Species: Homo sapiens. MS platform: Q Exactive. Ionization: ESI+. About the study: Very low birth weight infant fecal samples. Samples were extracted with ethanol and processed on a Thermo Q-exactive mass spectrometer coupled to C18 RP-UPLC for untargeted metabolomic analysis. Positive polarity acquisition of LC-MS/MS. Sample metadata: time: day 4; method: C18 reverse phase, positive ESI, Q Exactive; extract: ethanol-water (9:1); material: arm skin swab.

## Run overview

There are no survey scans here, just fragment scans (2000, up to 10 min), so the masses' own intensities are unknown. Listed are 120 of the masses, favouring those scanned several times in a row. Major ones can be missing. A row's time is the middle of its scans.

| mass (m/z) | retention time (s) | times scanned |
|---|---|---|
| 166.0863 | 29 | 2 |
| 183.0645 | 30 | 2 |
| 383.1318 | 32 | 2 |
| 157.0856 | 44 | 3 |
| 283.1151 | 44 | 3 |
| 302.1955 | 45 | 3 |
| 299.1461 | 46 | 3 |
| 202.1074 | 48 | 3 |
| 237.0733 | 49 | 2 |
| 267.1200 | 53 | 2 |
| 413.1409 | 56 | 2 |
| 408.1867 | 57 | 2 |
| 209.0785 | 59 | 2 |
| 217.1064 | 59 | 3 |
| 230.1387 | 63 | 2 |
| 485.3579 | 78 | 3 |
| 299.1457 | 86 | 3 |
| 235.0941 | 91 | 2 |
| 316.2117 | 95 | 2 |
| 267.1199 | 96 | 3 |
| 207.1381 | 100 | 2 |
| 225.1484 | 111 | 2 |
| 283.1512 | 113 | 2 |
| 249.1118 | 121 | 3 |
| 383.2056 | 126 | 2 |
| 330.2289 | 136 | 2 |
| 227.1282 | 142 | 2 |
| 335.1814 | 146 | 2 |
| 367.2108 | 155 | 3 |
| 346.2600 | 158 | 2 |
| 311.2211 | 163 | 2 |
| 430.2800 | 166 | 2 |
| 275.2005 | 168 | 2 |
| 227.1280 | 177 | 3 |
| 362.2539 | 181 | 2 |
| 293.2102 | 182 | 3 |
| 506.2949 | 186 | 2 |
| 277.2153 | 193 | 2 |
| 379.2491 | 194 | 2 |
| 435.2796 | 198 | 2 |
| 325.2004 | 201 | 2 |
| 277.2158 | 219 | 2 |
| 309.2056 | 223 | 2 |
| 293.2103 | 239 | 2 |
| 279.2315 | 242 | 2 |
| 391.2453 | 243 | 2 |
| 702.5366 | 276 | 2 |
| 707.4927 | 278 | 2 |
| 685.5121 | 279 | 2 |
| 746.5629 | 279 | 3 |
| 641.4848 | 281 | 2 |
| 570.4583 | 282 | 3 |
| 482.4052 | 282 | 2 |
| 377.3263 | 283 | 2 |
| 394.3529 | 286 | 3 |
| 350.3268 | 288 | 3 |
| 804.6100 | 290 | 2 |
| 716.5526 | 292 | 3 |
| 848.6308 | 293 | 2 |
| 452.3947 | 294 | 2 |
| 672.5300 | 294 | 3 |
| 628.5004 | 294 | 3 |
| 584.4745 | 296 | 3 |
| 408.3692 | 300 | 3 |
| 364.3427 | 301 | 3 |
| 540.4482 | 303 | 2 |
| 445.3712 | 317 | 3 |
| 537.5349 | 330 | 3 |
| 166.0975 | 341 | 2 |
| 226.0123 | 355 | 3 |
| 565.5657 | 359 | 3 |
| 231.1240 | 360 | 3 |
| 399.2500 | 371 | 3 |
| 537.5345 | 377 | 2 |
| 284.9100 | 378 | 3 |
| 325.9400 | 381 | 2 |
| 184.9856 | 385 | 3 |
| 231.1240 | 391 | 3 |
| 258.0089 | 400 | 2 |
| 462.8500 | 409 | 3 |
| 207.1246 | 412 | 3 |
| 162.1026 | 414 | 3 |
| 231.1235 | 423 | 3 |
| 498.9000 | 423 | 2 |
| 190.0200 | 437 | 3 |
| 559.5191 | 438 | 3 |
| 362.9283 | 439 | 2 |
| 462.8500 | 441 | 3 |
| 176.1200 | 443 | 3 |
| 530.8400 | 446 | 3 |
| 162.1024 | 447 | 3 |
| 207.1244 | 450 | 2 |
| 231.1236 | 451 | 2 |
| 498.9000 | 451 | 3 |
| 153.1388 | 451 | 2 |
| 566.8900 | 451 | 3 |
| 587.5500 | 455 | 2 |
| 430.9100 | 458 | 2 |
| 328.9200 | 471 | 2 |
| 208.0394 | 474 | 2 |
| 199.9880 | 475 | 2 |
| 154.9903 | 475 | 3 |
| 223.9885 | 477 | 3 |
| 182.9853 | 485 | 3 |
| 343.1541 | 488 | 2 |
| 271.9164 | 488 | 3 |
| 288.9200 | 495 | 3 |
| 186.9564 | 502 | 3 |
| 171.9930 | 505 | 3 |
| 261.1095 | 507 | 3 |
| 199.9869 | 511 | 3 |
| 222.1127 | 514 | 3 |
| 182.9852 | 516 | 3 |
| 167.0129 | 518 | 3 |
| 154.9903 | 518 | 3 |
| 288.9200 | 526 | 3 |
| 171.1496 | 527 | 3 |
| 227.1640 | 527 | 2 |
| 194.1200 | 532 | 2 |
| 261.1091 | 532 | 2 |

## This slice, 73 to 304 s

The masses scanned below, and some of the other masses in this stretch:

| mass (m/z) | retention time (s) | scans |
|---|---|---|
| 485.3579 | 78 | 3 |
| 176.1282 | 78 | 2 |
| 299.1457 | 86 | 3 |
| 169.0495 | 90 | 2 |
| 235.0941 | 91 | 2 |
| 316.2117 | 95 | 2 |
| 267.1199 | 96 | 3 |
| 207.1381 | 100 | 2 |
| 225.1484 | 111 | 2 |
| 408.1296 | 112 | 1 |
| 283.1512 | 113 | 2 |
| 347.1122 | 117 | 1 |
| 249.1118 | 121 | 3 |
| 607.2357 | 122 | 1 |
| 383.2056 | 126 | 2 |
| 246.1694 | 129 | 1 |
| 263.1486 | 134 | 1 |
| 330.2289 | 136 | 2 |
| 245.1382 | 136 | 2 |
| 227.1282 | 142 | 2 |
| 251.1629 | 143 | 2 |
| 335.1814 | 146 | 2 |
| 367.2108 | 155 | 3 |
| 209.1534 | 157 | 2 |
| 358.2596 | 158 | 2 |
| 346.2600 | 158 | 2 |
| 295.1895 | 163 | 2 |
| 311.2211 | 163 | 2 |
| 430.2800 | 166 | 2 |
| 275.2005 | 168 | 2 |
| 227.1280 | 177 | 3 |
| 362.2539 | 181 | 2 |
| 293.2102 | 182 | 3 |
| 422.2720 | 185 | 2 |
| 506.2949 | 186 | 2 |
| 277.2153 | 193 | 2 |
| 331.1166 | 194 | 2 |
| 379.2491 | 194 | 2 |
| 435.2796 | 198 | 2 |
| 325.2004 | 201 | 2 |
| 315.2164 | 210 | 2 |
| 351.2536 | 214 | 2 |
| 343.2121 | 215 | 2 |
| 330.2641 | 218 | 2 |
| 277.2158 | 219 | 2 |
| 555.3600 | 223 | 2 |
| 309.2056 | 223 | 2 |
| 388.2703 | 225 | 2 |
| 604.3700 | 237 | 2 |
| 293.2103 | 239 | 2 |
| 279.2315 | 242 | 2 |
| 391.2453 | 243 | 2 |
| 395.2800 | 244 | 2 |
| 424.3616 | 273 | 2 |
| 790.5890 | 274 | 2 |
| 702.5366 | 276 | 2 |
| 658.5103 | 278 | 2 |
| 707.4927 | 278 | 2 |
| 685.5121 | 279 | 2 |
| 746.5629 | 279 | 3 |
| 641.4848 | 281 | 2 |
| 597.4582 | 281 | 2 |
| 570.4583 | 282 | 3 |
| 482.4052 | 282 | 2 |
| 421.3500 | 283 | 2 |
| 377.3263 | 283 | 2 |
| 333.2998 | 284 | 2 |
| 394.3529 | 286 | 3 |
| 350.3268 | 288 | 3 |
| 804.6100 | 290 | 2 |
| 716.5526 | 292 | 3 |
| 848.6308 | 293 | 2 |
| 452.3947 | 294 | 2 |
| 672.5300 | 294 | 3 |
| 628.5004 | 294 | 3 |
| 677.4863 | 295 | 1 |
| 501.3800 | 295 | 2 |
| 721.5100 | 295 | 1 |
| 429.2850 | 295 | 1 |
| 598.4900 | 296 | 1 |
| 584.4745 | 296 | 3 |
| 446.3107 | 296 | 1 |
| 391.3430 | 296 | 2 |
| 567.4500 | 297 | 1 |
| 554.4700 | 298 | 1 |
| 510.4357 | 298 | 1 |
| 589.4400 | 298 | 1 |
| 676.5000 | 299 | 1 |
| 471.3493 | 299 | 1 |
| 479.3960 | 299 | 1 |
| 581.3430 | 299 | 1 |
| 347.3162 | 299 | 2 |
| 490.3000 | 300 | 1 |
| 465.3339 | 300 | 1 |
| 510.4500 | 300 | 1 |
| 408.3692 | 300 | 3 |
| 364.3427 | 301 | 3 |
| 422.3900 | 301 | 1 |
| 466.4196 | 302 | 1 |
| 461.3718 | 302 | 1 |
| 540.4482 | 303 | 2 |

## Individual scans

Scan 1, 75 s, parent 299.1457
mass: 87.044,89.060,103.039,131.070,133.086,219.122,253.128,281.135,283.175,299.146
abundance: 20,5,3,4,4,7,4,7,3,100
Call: C13H24NaO6+; most likely C13H24O6 as [M+Na]+. No structure assigned. This scan alone may not settle the call.
Peaks: 299.146 C13H24NaO6+ (precursor) | 281.135 C13H22NaO5+ (H2O lost) | 219.122 C10H19O5+ (C3H5NaO lost) | 133.086 C6H13O3+ | 131.070 C6H11O3+ | 103.039 C4H7O3+ | 89.060 C4H9O2+ | 87.044 C4H7O2+

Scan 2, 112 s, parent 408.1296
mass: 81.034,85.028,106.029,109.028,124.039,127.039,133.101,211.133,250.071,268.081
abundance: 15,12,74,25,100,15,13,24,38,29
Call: C19H22NO9+; most likely C19H21NO9 as [M+H]+. No structure assigned.
Peaks: 268.081 C12H14NO6+ | 250.071 C12H12NO5+ | 133.101 C10H13+ | 127.039 C6H7O3+ | 124.039 C6H6NO2+ | 109.028 C6H5O2+ | 106.029 C6H4NO+ | 85.028 C4H5O2+ | 81.034 C5H5O+
Possible structures for C19H21NO9 [M+H]+ (probability): 0.10 COc1cc(O)ccc1OC1OC(COC(=O)c2cccnc2)C(O)C(O)C1O (in silico) | 0.04 COc1cc(OC2OC(COC(=O)c3cccnc3)C(O)C(O)C2O)ccc1O (in silico) | 0.86 something else

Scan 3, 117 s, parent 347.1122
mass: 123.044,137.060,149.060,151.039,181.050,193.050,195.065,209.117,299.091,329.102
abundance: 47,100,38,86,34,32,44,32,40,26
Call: C18H19O7+; most likely C18H18O7 as [M+H]+. No structure assigned.
Peaks: 329.102 C18H17O6+ (H2O lost) | 299.091 C17H15O5+ (CH4O2 lost) | 195.065 C10H11O4+ | 193.050 C10H9O4+ | 181.050 C9H9O4+ | 151.039 C8H7O3+ | 149.060 C9H9O2+ | 137.060 C8H9O2+ | 123.044 C7H7O2+

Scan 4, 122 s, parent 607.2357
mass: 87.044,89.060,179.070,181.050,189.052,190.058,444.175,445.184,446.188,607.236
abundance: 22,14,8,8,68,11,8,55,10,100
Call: C28H40NaO13+; most likely C28H40O13 as [M+Na]+. No structure assigned.
Peaks: 607.236 C28H40NaO13+ (precursor) | 445.184 C22H30NaO8+ | 444.175 C22H29NaO8+• | 189.052 C9H10NaO3+ | 181.050 C9H9O4+ | 179.070 C10H11O3+ | 89.060 C4H9O2+ | 87.044 C4H7O2+
Possible structures for C28H40O13 [M+Na]+ (probability): 0.09 COc1cc(CC(CO)C(COC2OC(CO)C(O)C(O)C2O)Cc2cc(OC)c(O)c(OC)c2)cc(OC)c1O | 0.08 COc1cc(CC(CO)C(CO)Cc2cc(OC)c(OC3OC(CO)C(O)C(O)C3O)c(OC)c2)cc(OC)c1O | 0.04 COCC(Cc1cc(OC)c(O)c(OC)c1)C(COC1OC(CO)C(O)C(O)C1O)Cc1cc(O)c(O)c(OC)c1 | 0.79 something else

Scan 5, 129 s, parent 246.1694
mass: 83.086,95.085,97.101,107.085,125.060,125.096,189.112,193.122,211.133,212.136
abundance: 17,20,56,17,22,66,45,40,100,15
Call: C12H24NO4+; most likely C12H20O4 as [M+NH4]+. No structure assigned.
Peaks: 211.133 C12H19O3+ (H2O + NH3 lost) | 193.122 C12H17O2+ (2 H2O + NH3 lost) | 189.112 C9H17O4+ (C3H7N lost) | 125.096 C8H13O+ | 125.060 C7H9O2+ | 107.085 C8H11+ | 97.101 C7H13+ | 95.085 C7H11+ | 83.086 C6H11+

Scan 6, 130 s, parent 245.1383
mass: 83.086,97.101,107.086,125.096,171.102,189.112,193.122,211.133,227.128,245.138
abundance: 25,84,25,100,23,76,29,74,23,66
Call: Composition C12H21O5+; not identified further.
Peaks: 245.138 C12H21O5+ (precursor) | 227.128 C12H19O4+ (H2O lost) | 189.112 C9H17O4+ (C3H4O lost) | 171.102 C9H15O3+ (C3H6O2 lost) | 125.096 C8H13O+ | 107.086 C8H11+ | 97.101 C7H13+ | 83.086 C6H11+

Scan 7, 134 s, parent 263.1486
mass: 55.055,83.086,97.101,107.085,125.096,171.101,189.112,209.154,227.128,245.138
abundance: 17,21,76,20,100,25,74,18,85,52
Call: C12H22O6, [M+H]+: MG 9:1;O2 or an isomer (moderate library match). The places of the oxygens and of any double bond are not determined.
Peaks: 245.138 C12H21O5+ (H2O lost) | 227.128 C12H19O4+ (2 H2O lost) | 189.112 C9H17O4+ (C3H6O2 lost) | 171.101 C9H15O3+ (C3H8O3 lost) | 125.096 C8H13O+ | 107.085 C8H11+ | 97.101 C7H13+ | 83.086 C6H11+ | 55.055 C4H7+

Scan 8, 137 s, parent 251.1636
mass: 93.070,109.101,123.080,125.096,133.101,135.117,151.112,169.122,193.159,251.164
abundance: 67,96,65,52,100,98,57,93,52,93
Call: C15H23O3+; most likely C15H22O3 as [M+H]+. No structure assigned.
Peaks: 251.164 C15H23O3+ (precursor) | 193.159 C13H21O+ (C2H2O2 lost) | 169.122 C10H17O2+ (C5H6O lost) | 151.112 C10H15O+ | 135.117 C10H15+ | 133.101 C10H13+ | 125.096 C8H13O+ | 123.080 C8H11O+ | 109.101 C8H13+ | 93.070 C7H9+

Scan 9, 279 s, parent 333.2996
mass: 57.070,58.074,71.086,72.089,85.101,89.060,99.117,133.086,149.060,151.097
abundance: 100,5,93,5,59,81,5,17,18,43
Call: Tentatively 2-[2-(2-tridecoxyethoxy)ethoxy]ethanol, CCCCCCCCCCCCCOCCOCCOCCO or a related isomer (C19H40O4, [M+H]+).
Peaks: 151.097 C6H15O4+ | 99.117 C7H15+ | 85.101 C6H13+ | 71.086 C5H11+ | 57.070 C4H9+

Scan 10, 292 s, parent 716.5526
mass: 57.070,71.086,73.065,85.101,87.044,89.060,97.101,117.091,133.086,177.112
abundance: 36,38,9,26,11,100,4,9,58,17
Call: Tentatively CCCCCCCCCCCCCCOCCOCCOCCOCCOCCOCCOCCOCCOCCOCCOCCO or a related isomer (C36H74O12, [M+NH4]+).
Peaks: 177.112 C8H17O4+ | 133.086 C6H13O3+ | 117.091 C6H13O2+ | 97.101 C7H13+ | 89.060 C4H9O2+ | 87.044 C4H7O2+ | 85.101 C6H13+ | 73.065 C4H9O+ | 71.086 C5H11+ | 57.070 C4H9+

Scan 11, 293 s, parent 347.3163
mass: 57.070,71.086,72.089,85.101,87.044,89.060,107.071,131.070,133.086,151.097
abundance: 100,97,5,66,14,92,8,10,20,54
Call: Tentatively 2-[2-(2-tetradecoxyethoxy)ethoxy]ethanol, CCCCCCCCCCCCCCOCCOCCOCCO or a related isomer (C20H42O4, [M+H]+).
Peaks: 151.097 C6H15O4+ | 131.070 C6H11O3+ | 107.071 C4H11O3+ | 87.044 C4H7O2+ | 85.101 C6H13+ | 71.086 C5H11+ | 57.070 C4H9+

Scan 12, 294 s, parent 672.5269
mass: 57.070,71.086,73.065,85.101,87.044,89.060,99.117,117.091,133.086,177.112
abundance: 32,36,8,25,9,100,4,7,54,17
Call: Tentatively CCCCCCCCCCCCCCOCCOCCOCCOCCOCCOCCOCCOCCOCCOCCO or a related isomer (C34H70O11, [M+NH4]+).
Peaks: 177.112 C8H17O4+ | 133.086 C6H13O3+ | 117.091 C6H13O2+ | 99.117 C7H15+ | 89.060 C4H9O2+ | 87.044 C4H7O2+ | 85.101 C6H13+ | 73.065 C4H9O+ | 71.086 C5H11+ | 57.070 C4H9+

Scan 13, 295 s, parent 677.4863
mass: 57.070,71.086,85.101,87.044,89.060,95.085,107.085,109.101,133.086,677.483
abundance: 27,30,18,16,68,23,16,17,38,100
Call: Appears at about the same time as scan 12, and the two masses fit one molecule, C34H70O11, as [M+NH4]+ there and [M+Na]+ here. From this scan alone: Formula candidates: C36H69O11+, score 0.14. Fragments with one fitting formula: 109.101 C8H13+, 107.085 C8H11+, 95.085 C7H11+, 89.060 C4H9O2+, 87.044 C4H7O2+, 85.101 C6H13+, 71.086 C5H11+, 57.070 C4H9+.

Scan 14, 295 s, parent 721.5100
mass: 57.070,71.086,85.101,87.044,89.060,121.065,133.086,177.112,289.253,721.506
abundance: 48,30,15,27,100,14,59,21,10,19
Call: Appears at about the same time as scan 10, and the two masses fit one molecule, C36H74O12, as [M+NH4]+ there and [M+Na]+ here. So this ion is probably C36H74NaO12+.
Peaks: 721.506 C36H74NaO12+ (precursor) | 289.253 C20H33O+ | 177.112 C8H17O4+ | 133.086 C6H13O3+ | 121.065 C8H9O+ | 89.060 C4H9O2+ | 87.044 C4H7O2+ | 85.101 C6H13+ | 71.086 C5H11+ | 57.070 C4H9+

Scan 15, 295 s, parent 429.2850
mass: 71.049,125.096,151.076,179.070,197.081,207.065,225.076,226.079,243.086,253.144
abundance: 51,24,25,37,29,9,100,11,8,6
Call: C23H41O7+; most likely C23H40O7 as [M+H]+. No structure assigned.
Peaks: 253.144 C14H21O4+ | 243.086 C11H15O6+ | 225.076 C11H13O5+ | 207.065 C11H11O4+ | 197.081 C10H13O4+ | 179.070 C10H11O3+ | 151.076 C9H11O2+ | 125.096 C8H13O+ | 71.049 C4H7O+

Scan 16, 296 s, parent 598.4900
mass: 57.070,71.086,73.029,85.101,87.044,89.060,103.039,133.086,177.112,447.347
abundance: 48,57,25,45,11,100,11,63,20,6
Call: Tentatively CCCCCCCCCCCCCCCOCCOCCOCCOCCOCCOCCOCCOCCO or a related isomer (C31H64O9, [M+NH4]+). Class: Organooxygen compounds.
Peaks: 103.039 C4H7O3+ | 87.044 C4H7O2+ | 85.101 C6H13+ | 73.029 C3H5O2+ | 71.086 C5H11+ | 57.070 C4H9+

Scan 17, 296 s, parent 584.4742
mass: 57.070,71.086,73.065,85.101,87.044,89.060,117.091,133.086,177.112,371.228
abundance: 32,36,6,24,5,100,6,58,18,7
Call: Tentatively CCCCCCCCCCCCCCOCCOCCOCCOCCOCCOCCOCCOCCO or a related isomer (C30H62O9, [M+NH4]+). Class: Organooxygen compounds.
Peaks: 371.228 C16H35O9+ | 177.112 C8H17O4+ | 133.086 C6H13O3+ | 117.091 C6H13O2+ | 89.060 C4H9O2+ | 87.044 C4H7O2+ | 85.101 C6H13+ | 73.065 C4H9O+ | 71.086 C5H11+ | 57.070 C4H9+

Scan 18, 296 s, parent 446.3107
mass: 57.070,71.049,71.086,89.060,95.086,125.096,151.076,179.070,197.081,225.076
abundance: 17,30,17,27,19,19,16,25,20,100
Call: Elutes with scan 15, and the two masses fit one molecule, C23H40O7, as [M+H]+ there and [M+NH4]+ here. The ion is then C23H44NO7+.
Peaks: 225.076 C11H13O5+ | 197.081 C10H13O4+ | 179.070 C10H11O3+ | 151.076 C9H11O2+ | 125.096 C8H13O+ | 95.086 C7H11+ | 89.060 C4H9O2+ | 71.086 C5H11+ | 71.049 C4H7O+ | 57.070 C4H9+

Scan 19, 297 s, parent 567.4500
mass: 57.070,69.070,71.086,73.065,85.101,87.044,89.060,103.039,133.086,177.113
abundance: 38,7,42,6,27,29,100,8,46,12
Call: Comes out with scan 17, and together they fit one molecule, C30H62O9, as [M+NH4]+ there and [M+H]+ here. From this scan alone: Fragments with one fitting formula: 103.039 C4H7O3+, 89.060 C4H9O2+, 87.044 C4H7O2+, 85.101 C6H13+, 71.086 C5H11+, 69.070 C5H9+, 57.070 C4H9+.

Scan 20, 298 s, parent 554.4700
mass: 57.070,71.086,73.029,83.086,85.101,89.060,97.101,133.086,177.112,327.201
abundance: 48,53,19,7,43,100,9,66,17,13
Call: Fragments with one fitting formula: 97.101 C7H13+, 89.060 C4H9O2+, 85.101 C6H13+, 83.086 C6H11+, 73.029 C3H5O2+, 71.086 C5H11+, 57.070 C4H9+.

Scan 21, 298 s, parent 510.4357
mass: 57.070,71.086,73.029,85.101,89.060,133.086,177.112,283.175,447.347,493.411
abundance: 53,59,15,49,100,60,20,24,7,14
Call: Tentatively CCCCCCCCCCCCCCCOCCOCCOCCOCCOCCOCCO or a related isomer (C27H56O7, [M+NH4]+).
Peaks: 493.411 C27H57O7+ (NH3 lost) | 283.175 C12H27O7+ | 85.101 C6H13+ | 73.029 C3H5O2+ | 71.086 C5H11+ | 57.070 C4H9+
Possible structures for C27H56O7 [M+NH4]+ (probability): 0.36 CCCCCCCCCCCCCCCOCCOCCOCCOCCOCCOCCO | 0.05 CCCCCCCCCCCCOCCOCCOCCOCCOCCOCCOC(C)C | 0.59 something else

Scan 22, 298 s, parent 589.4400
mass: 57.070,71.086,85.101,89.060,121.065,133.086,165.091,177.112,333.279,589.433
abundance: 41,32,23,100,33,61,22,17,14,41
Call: Formula candidates: C31H61N2O8+, score 0.13. Fragments with one fitting formula: 89.060 C4H9O2+, 85.101 C6H13+, 71.086 C5H11+, 57.070 C4H9+.

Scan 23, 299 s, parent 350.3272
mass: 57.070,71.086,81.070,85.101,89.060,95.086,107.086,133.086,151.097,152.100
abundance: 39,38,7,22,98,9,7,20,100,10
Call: This mass peaks at the same time as that of scan 9, and together they fit one molecule, C19H40O4, as [M+H]+ there and [M+NH4]+ here. Tentatively 2-[2-(2-tridecoxyethoxy)ethoxy]ethanol, CCCCCCCCCCCCCOCCOCCOCCO or a related isomer (C19H40O4, [M+NH4]+).
Peaks: 151.097 C6H15O4+ | 107.086 C8H11+ | 95.086 C7H11+ | 85.101 C6H13+ | 81.070 C6H9+ | 71.086 C5H11+ | 57.070 C4H9+

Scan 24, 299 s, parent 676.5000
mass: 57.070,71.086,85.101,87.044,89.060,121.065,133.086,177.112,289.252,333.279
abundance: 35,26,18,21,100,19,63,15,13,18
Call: Tentatively CCCCCCCCCCCCc1ccc(OCCOCCOCCOCCOCCOCCOCCOCCOCCO)cc1 or a related isomer (C36H66O10, [M+NH4]+).
Peaks: 333.279 C22H37O2+ | 289.252 C20H33O+ | 121.065 C8H9O+ | 87.044 C4H7O2+ | 85.101 C6H13+ | 71.086 C5H11+ | 57.070 C4H9+
Possible structures for C36H66O10 [M+NH4]+ (probability): 0.31 CCCCCCCCCCCCc1ccc(OCCOCCOCCOCCOCCOCCOCCOCCOCCO)cc1 | 0.69 something else

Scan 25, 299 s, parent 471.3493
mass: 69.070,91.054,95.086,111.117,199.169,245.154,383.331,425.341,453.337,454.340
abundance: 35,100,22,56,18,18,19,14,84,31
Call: Ion formula probably C30H47O4+. This scan alone may not settle the call.
Peaks: 453.337 C30H45O3+ (H2O lost) | 425.341 C29H45O2+ (CH2O2 lost) | 383.331 C27H43O+ (C3H4O3 lost) | 245.154 C16H21O2+ | 199.169 C12H23O2+ | 111.117 C8H15+ | 95.086 C7H11+ | 91.054 C7H7+ | 69.070 C5H9+

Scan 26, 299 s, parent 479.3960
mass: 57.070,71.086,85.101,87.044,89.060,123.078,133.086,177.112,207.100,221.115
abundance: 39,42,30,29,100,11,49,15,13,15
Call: Tentatively 3,6,9,12,15,18-Hexaoxadotriacontan-1-ol, CCCCCCCCCCCCCCOCCOCCOCCOCCOCCOCCO or a related isomer (C26H54O7, [M+H]+). This scan alone may not settle the call.
Peaks: 87.044 C4H7O2+ | 85.101 C6H13+ | 71.086 C5H11+ | 57.070 C4H9+

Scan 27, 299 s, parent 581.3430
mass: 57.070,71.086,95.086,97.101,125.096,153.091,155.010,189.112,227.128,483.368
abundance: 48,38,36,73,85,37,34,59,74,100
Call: Likely the lipid PA 25:1;O2 (C28H53O10P, [M+H]+).
Peaks: 483.368 C28H51O6+ (H3PO4 lost) | 227.128 C12H19O4+ | 189.112 C9H17O4+ | 155.010 C3H8O5P+ | 153.091 C9H13O2+ | 125.096 C8H13O+ | 97.101 C7H13+ | 95.086 C7H11+ | 71.086 C5H11+ | 57.070 C4H9+

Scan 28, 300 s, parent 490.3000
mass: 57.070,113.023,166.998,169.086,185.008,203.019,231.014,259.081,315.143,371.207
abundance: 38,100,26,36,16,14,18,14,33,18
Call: C24H44NO9+; most likely C24H40O9 as [M+NH4]+. No structure assigned. This scan alone may not settle the call.
Peaks: 371.207 C19H31O7+ | 315.143 C15H23O7+ | 259.081 C11H15O7+ | 231.014 C8H7O8+ | 203.019 C7H7O7+ | 185.008 C7H5O6+ | 169.086 C9H13O3+ | 113.023 C5H5O3+ | 57.070 C4H9+

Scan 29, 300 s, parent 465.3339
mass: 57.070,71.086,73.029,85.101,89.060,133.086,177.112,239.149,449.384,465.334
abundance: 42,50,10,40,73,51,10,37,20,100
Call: Ion formula probably C29H46NaO3+. Another ion of the same compound would help confirm this.
Peaks: 465.334 C29H46NaO3+ (precursor) | 85.101 C6H13+ | 73.029 C3H5O2+ | 71.086 C5H11+ | 57.070 C4H9+

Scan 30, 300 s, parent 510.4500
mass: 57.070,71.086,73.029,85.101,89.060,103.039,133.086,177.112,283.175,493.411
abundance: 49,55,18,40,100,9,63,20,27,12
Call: Fragments with one fitting formula: 103.039 C4H7O3+, 89.060 C4H9O2+, 85.101 C6H13+, 73.029 C3H5O2+, 71.086 C5H11+, 57.070 C4H9+.

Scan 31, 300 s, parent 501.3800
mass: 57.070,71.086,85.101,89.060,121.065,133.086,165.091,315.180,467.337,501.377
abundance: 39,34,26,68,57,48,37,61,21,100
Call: Appears at about the same time as scan 26, and together they fit one molecule, C26H54O7, as [M+H]+ there and [M+Na]+ here. That would make the ion C26H54NaO7+.
Peaks: 501.377 C26H54NaO7+ (precursor) | 315.180 C14H28NaO6+ | 165.091 C10H13O2+ | 121.065 C8H9O+ | 85.101 C6H13+ | 71.086 C5H11+ | 57.070 C4H9+

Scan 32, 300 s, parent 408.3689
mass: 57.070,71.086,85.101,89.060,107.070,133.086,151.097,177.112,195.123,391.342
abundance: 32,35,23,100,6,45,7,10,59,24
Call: Tentatively 2-[2-[2-(2-tetradecoxyethoxy)ethoxy]ethoxy]ethanol, CCCCCCCCCCCCCCOCCOCCOCCOCCO or a related isomer (C22H46O5, [M+NH4]+).
Peaks: 391.342 C22H47O5+ (NH3 lost) | 195.123 C8H19O5+ | 151.097 C6H15O4+ | 107.070 C4H11O3+ | 85.101 C6H13+ | 71.086 C5H11+ | 57.070 C4H9+

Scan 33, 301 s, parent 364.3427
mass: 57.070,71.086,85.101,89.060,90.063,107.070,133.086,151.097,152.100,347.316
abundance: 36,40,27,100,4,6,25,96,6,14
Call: Elutes with scan 11, and the two masses fit one molecule, C20H42O4, as [M+H]+ there and [M+NH4]+ here. [M+NH4]+ of C20H42O4; probably 2-[2-(2-tetradecoxyethoxy)ethoxy]ethanol, CCCCCCCCCCCCCCOCCOCCOCCO or a near isomer. Class: Organooxygen compounds.
Peaks: 347.316 C20H43O4+ (NH3 lost) | 151.097 C6H15O4+ | 107.070 C4H11O3+ | 85.101 C6H13+ | 71.086 C5H11+ | 57.070 C4H9+

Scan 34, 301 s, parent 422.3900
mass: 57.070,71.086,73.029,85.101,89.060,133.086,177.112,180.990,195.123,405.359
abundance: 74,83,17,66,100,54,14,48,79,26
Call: Fragments with one fitting formula: 89.060 C4H9O2+, 85.101 C6H13+, 73.029 C3H5O2+, 71.086 C5H11+, 57.070 C4H9+.

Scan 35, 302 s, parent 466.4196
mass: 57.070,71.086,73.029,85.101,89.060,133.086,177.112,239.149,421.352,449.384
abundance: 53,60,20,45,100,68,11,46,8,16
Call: Fragments with one fitting formula: 89.060 C4H9O2+, 85.101 C6H13+, 73.029 C3H5O2+, 71.086 C5H11+, 57.070 C4H9+.

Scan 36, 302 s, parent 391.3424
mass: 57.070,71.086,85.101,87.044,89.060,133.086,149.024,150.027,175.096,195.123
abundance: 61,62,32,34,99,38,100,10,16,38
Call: Appears at about the same time as scan 32, and the two masses fit one molecule, C22H46O5, as [M+NH4]+ there and [M+H]+ here. So this ion is probably C22H47O5+.
Peaks: 195.123 C8H19O5+ | 175.096 C8H15O4+ | 87.044 C4H7O2+ | 85.101 C6H13+ | 71.086 C5H11+ | 57.070 C4H9+

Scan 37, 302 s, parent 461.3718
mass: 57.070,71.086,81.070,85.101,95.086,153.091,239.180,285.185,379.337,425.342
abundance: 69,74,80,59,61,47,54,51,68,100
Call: Fragments with one fitting formula: 95.086 C7H11+, 85.101 C6H13+, 81.070 C6H9+, 71.086 C5H11+, 57.070 C4H9+.

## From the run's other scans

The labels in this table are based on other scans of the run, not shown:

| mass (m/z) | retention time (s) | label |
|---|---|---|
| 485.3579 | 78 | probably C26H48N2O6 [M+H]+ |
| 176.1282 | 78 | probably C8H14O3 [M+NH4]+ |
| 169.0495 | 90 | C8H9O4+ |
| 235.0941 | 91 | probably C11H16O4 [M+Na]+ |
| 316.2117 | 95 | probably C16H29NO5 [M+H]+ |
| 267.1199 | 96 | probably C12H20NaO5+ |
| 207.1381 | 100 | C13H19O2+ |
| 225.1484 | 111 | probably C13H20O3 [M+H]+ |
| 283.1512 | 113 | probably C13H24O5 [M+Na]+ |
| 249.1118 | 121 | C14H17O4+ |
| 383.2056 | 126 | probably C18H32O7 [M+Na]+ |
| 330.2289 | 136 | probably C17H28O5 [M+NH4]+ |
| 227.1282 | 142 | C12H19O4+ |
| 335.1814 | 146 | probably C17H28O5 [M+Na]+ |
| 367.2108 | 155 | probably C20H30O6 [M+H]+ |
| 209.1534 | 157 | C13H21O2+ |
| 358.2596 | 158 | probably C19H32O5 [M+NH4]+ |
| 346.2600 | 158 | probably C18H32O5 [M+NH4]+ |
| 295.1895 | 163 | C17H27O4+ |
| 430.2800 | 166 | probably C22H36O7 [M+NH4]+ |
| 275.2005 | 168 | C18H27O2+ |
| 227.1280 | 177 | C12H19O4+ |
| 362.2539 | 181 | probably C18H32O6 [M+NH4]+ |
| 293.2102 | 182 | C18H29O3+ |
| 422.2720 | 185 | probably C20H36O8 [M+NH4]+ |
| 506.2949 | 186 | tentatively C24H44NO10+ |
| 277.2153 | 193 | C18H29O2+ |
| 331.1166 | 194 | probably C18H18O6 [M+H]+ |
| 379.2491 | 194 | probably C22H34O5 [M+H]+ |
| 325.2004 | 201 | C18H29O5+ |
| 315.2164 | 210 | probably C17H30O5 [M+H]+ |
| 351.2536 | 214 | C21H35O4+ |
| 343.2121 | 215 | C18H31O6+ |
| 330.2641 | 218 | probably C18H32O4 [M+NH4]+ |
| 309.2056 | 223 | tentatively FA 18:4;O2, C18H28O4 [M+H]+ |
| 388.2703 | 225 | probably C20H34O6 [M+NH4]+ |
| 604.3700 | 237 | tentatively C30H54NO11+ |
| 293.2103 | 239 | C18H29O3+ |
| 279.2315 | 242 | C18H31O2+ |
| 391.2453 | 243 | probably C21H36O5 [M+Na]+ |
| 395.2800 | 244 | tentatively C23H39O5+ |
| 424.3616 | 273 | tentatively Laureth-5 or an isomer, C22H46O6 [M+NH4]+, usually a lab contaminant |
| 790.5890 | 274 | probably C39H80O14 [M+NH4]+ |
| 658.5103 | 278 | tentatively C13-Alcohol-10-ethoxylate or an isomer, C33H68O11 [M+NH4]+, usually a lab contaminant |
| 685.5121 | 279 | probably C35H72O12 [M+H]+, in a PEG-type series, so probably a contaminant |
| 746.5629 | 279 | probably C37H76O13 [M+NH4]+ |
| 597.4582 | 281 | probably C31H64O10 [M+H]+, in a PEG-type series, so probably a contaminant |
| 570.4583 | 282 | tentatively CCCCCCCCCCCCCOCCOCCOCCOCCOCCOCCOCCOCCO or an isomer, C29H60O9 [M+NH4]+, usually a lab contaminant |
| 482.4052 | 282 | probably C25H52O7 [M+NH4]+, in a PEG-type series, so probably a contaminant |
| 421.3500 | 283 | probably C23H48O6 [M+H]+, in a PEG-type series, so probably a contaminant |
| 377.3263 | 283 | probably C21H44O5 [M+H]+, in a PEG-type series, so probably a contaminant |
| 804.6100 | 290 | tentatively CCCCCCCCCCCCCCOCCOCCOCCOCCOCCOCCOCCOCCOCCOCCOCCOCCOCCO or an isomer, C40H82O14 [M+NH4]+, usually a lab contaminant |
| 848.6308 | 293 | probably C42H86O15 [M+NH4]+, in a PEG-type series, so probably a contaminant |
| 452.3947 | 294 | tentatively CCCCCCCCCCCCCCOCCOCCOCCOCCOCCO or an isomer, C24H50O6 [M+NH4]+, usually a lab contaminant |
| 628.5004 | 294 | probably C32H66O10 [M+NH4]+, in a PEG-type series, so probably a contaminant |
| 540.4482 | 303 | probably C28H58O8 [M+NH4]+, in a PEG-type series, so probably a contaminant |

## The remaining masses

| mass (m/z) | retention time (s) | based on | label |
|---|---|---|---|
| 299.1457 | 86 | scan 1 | probably C13H24O6 [M+Na]+ |
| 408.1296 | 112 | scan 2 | probably C19H21NO9 [M+H]+ |
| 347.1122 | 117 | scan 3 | probably C18H18O7 [M+H]+ |
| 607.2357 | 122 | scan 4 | probably C28H40O13 [M+Na]+ |
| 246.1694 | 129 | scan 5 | probably C12H20O4 [M+NH4]+ |
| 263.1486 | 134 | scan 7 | tentatively MG 9:1;O2 or an isomer, C12H22O6 [M+H]+ |
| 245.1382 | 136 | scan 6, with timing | probably [M+H-H2O]+ of the molecule that gives 263.1486 (tentatively MG 9:1;O2 or an isomer) |
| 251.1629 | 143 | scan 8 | probably C15H22O3 [M+H]+ |
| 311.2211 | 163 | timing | probably [M+H-H2O]+ of the molecule that gives 346.2600 (C18H32O5) |
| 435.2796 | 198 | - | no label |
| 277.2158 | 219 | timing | probably [M+H-2H2O]+ of the molecule that gives 330.2641 (C18H32O4) |
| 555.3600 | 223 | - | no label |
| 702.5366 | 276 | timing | probably [M+NH4]+ of the molecule that gives 685.5121 (C35H72O12), in a PEG-type series, so probably a contaminant |
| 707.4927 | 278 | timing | probably [M+Na]+ of the molecule that gives 685.5121 (C35H72O12), in a PEG-type series, so probably a contaminant |
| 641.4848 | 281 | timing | probably [M+H]+ of the molecule that gives 658.5103 (tentatively C13-Alcohol-10-ethoxylate or an isomer), usually a lab contaminant |
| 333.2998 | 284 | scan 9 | tentatively 2-[2-(2-tridecoxyethoxy)ethoxy]ethanol or an isomer, C19H40O4 [M+H]+, usually a lab contaminant |
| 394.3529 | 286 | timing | probably [M+NH4]+ of the molecule that gives 377.3263 (C21H44O5), in a PEG-type series, so probably a contaminant |
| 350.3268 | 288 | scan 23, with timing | probably [M+NH4]+ of the molecule that gives 333.2998 (tentatively 2-[2-(2-tridecoxyethoxy)ethoxy]ethanol or an isomer), usually a lab contaminant |
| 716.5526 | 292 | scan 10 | tentatively CCCCCCCCCCCCCCOCCOCCOCCOCCOCCOCCOCCOCCOCCOCCOCCO or an isomer, C36H74O12 [M+NH4]+, usually a lab contaminant |
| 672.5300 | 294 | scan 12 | tentatively CCCCCCCCCCCCCCOCCOCCOCCOCCOCCOCCOCCOCCOCCOCCO or an isomer, C34H70O11 [M+NH4]+, usually a lab contaminant |
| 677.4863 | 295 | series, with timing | probably [M+Na]+ of the molecule that gives 672.5300 (C34H70O11), usually a lab contaminant |
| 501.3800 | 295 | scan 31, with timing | probably [M+Na]+ of the molecule that gives 479.3960 (tentatively 3,6,9,12,15,18-Hexaoxadotriacontan-1-ol or an isomer), usually a lab contaminant |
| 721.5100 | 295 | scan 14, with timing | probably [M+Na]+ of the molecule that gives 716.5526 (C36H74O12), usually a lab contaminant |
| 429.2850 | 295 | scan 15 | probably C23H40O7 [M+H]+ |
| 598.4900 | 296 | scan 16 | tentatively CCCCCCCCCCCCCCCOCCOCCOCCOCCOCCOCCOCCOCCO or an isomer, C31H64O9 [M+NH4]+, usually a lab contaminant |
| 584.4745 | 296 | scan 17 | tentatively CCCCCCCCCCCCCCOCCOCCOCCOCCOCCOCCOCCOCCO or an isomer, C30H62O9 [M+NH4]+, usually a lab contaminant |
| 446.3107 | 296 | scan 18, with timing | probably [M+NH4]+ of the molecule that gives 429.2850 (C23H40O7) |
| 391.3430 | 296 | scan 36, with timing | probably [M+H]+ of the molecule that gives 408.3692 (C22H46O5), usually a lab contaminant |
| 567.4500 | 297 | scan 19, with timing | probably [M+H]+ of the molecule that gives 584.4745 (tentatively CCCCCCCCCCCCCCOCCOCCOCCOCCOCCOCCOCCOCCO or an isomer), usually a lab contaminant |
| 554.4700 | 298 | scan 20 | no label |
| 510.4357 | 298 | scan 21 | tentatively CCCCCCCCCCCCCCCOCCOCCOCCOCCOCCOCCO or an isomer, C27H56O7 [M+NH4]+, usually a lab contaminant |
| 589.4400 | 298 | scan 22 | no label |
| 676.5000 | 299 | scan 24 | tentatively CCCCCCCCCCCCc1ccc(OCCOCCOCCOCCOCCOCCOCCOCCOCCO)cc1 or an isomer, C36H66O10 [M+NH4]+, usually a lab contaminant |
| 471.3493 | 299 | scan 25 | tentatively C30H47O4+ |
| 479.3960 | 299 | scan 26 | tentatively 3,6,9,12,15,18-Hexaoxadotriacontan-1-ol or an isomer, C26H54O7 [M+H]+, usually a lab contaminant |
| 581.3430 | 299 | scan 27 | likely PA 25:1;O2, C28H53O10P [M+H]+ |
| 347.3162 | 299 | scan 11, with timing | probably [M+H]+ of the molecule that gives 364.3427 (likely 2-[2-(2-tetradecoxyethoxy)ethoxy]ethanol or an isomer), usually a lab contaminant |
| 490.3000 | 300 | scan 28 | probably C24H40O9 [M+NH4]+ |
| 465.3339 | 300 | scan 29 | tentatively C29H46NaO3+ |
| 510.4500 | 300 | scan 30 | no label |
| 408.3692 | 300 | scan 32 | tentatively 2-[2-[2-(2-tetradecoxyethoxy)ethoxy]ethoxy]ethanol or an isomer, C22H46O5 [M+NH4]+, usually a lab contaminant |
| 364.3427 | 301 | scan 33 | likely 2-[2-(2-tetradecoxyethoxy)ethoxy]ethanol or an isomer, C20H42O4 [M+NH4]+, usually a lab contaminant |
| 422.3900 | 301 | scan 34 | no label |
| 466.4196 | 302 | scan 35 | no label |
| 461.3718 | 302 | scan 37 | no label |

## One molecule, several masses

- At 134 s, 2 masses probably come from one molecule, tentatively MG 9:1;O2 or an isomer (C12H22O6): 263.1486 [M+H]+ and 245.1382 [M+H-H2O]+.
- At 158 s, 2 masses probably come from one molecule, C18H32O5: 346.2600 [M+NH4]+ and 311.2211 [M+H-H2O]+.
- At 218 s, 2 masses probably come from one molecule, C18H32O4: 330.2641 [M+NH4]+ and 277.2158 [M+H-2H2O]+.
- At 278 s, 2 masses probably come from one molecule, tentatively C13-Alcohol-10-ethoxylate or an isomer (C33H68O11), usually a lab contaminant: 658.5103 [M+NH4]+ and 641.4848 [M+H]+.
- At 279 s, 3 masses probably come from one molecule, C35H72O12, in a PEG-type series, so probably a contaminant: 685.5121 [M+H]+, 707.4927 [M+Na]+ and 702.5366 [M+NH4]+.
- At 283 s, 2 masses probably come from one molecule, C21H44O5, in a PEG-type series, so probably a contaminant: 377.3263 [M+H]+ and 394.3529 [M+NH4]+.
- At 284 s, 2 masses probably come from one molecule, tentatively 2-[2-(2-tridecoxyethoxy)ethoxy]ethanol or an isomer (C19H40O4), usually a lab contaminant: 333.2998 [M+H]+ and 350.3268 [M+NH4]+.
- At 292 s, 2 masses probably come from one molecule, tentatively CCCCCCCCCCCCCCOCCOCCOCCOCCOCCOCCOCCOCCOCCOCCOCCO or an isomer (C36H74O12), usually a lab contaminant: 716.5526 [M+NH4]+ and 721.5100 [M+Na]+.
- At 294 s, 2 masses probably come from one molecule, tentatively CCCCCCCCCCCCCCOCCOCCOCCOCCOCCOCCOCCOCCOCCOCCO or an isomer (C34H70O11), usually a lab contaminant: 672.5300 [M+NH4]+ and 677.4863 [M+Na]+.
- At 295 s, 2 masses probably come from one molecule, C23H40O7: 429.2850 [M+H]+ and 446.3107 [M+NH4]+.
- At 296 s, 2 masses probably come from one molecule, tentatively CCCCCCCCCCCCCCOCCOCCOCCOCCOCCOCCOCCOCCO or an isomer (C30H62O9), usually a lab contaminant: 584.4745 [M+NH4]+ and 567.4500 [M+H]+.
- At 299 s, 2 masses probably come from one molecule, tentatively 3,6,9,12,15,18-Hexaoxadotriacontan-1-ol or an isomer (C26H54O7), usually a lab contaminant: 479.3960 [M+H]+ and 501.3800 [M+Na]+.
- At 300 s, 2 masses probably come from one molecule, tentatively 2-[2-[2-(2-tetradecoxyethoxy)ethoxy]ethoxy]ethanol or an isomer (C22H46O5), usually a lab contaminant: 408.3692 [M+NH4]+ and 391.3430 [M+H]+.
- At 301 s, 2 masses probably come from one molecule, likely 2-[2-(2-tetradecoxyethoxy)ethoxy]ethanol or an isomer (C20H42O4), usually a lab contaminant: 364.3427 [M+NH4]+ and 347.3162 [M+H]+.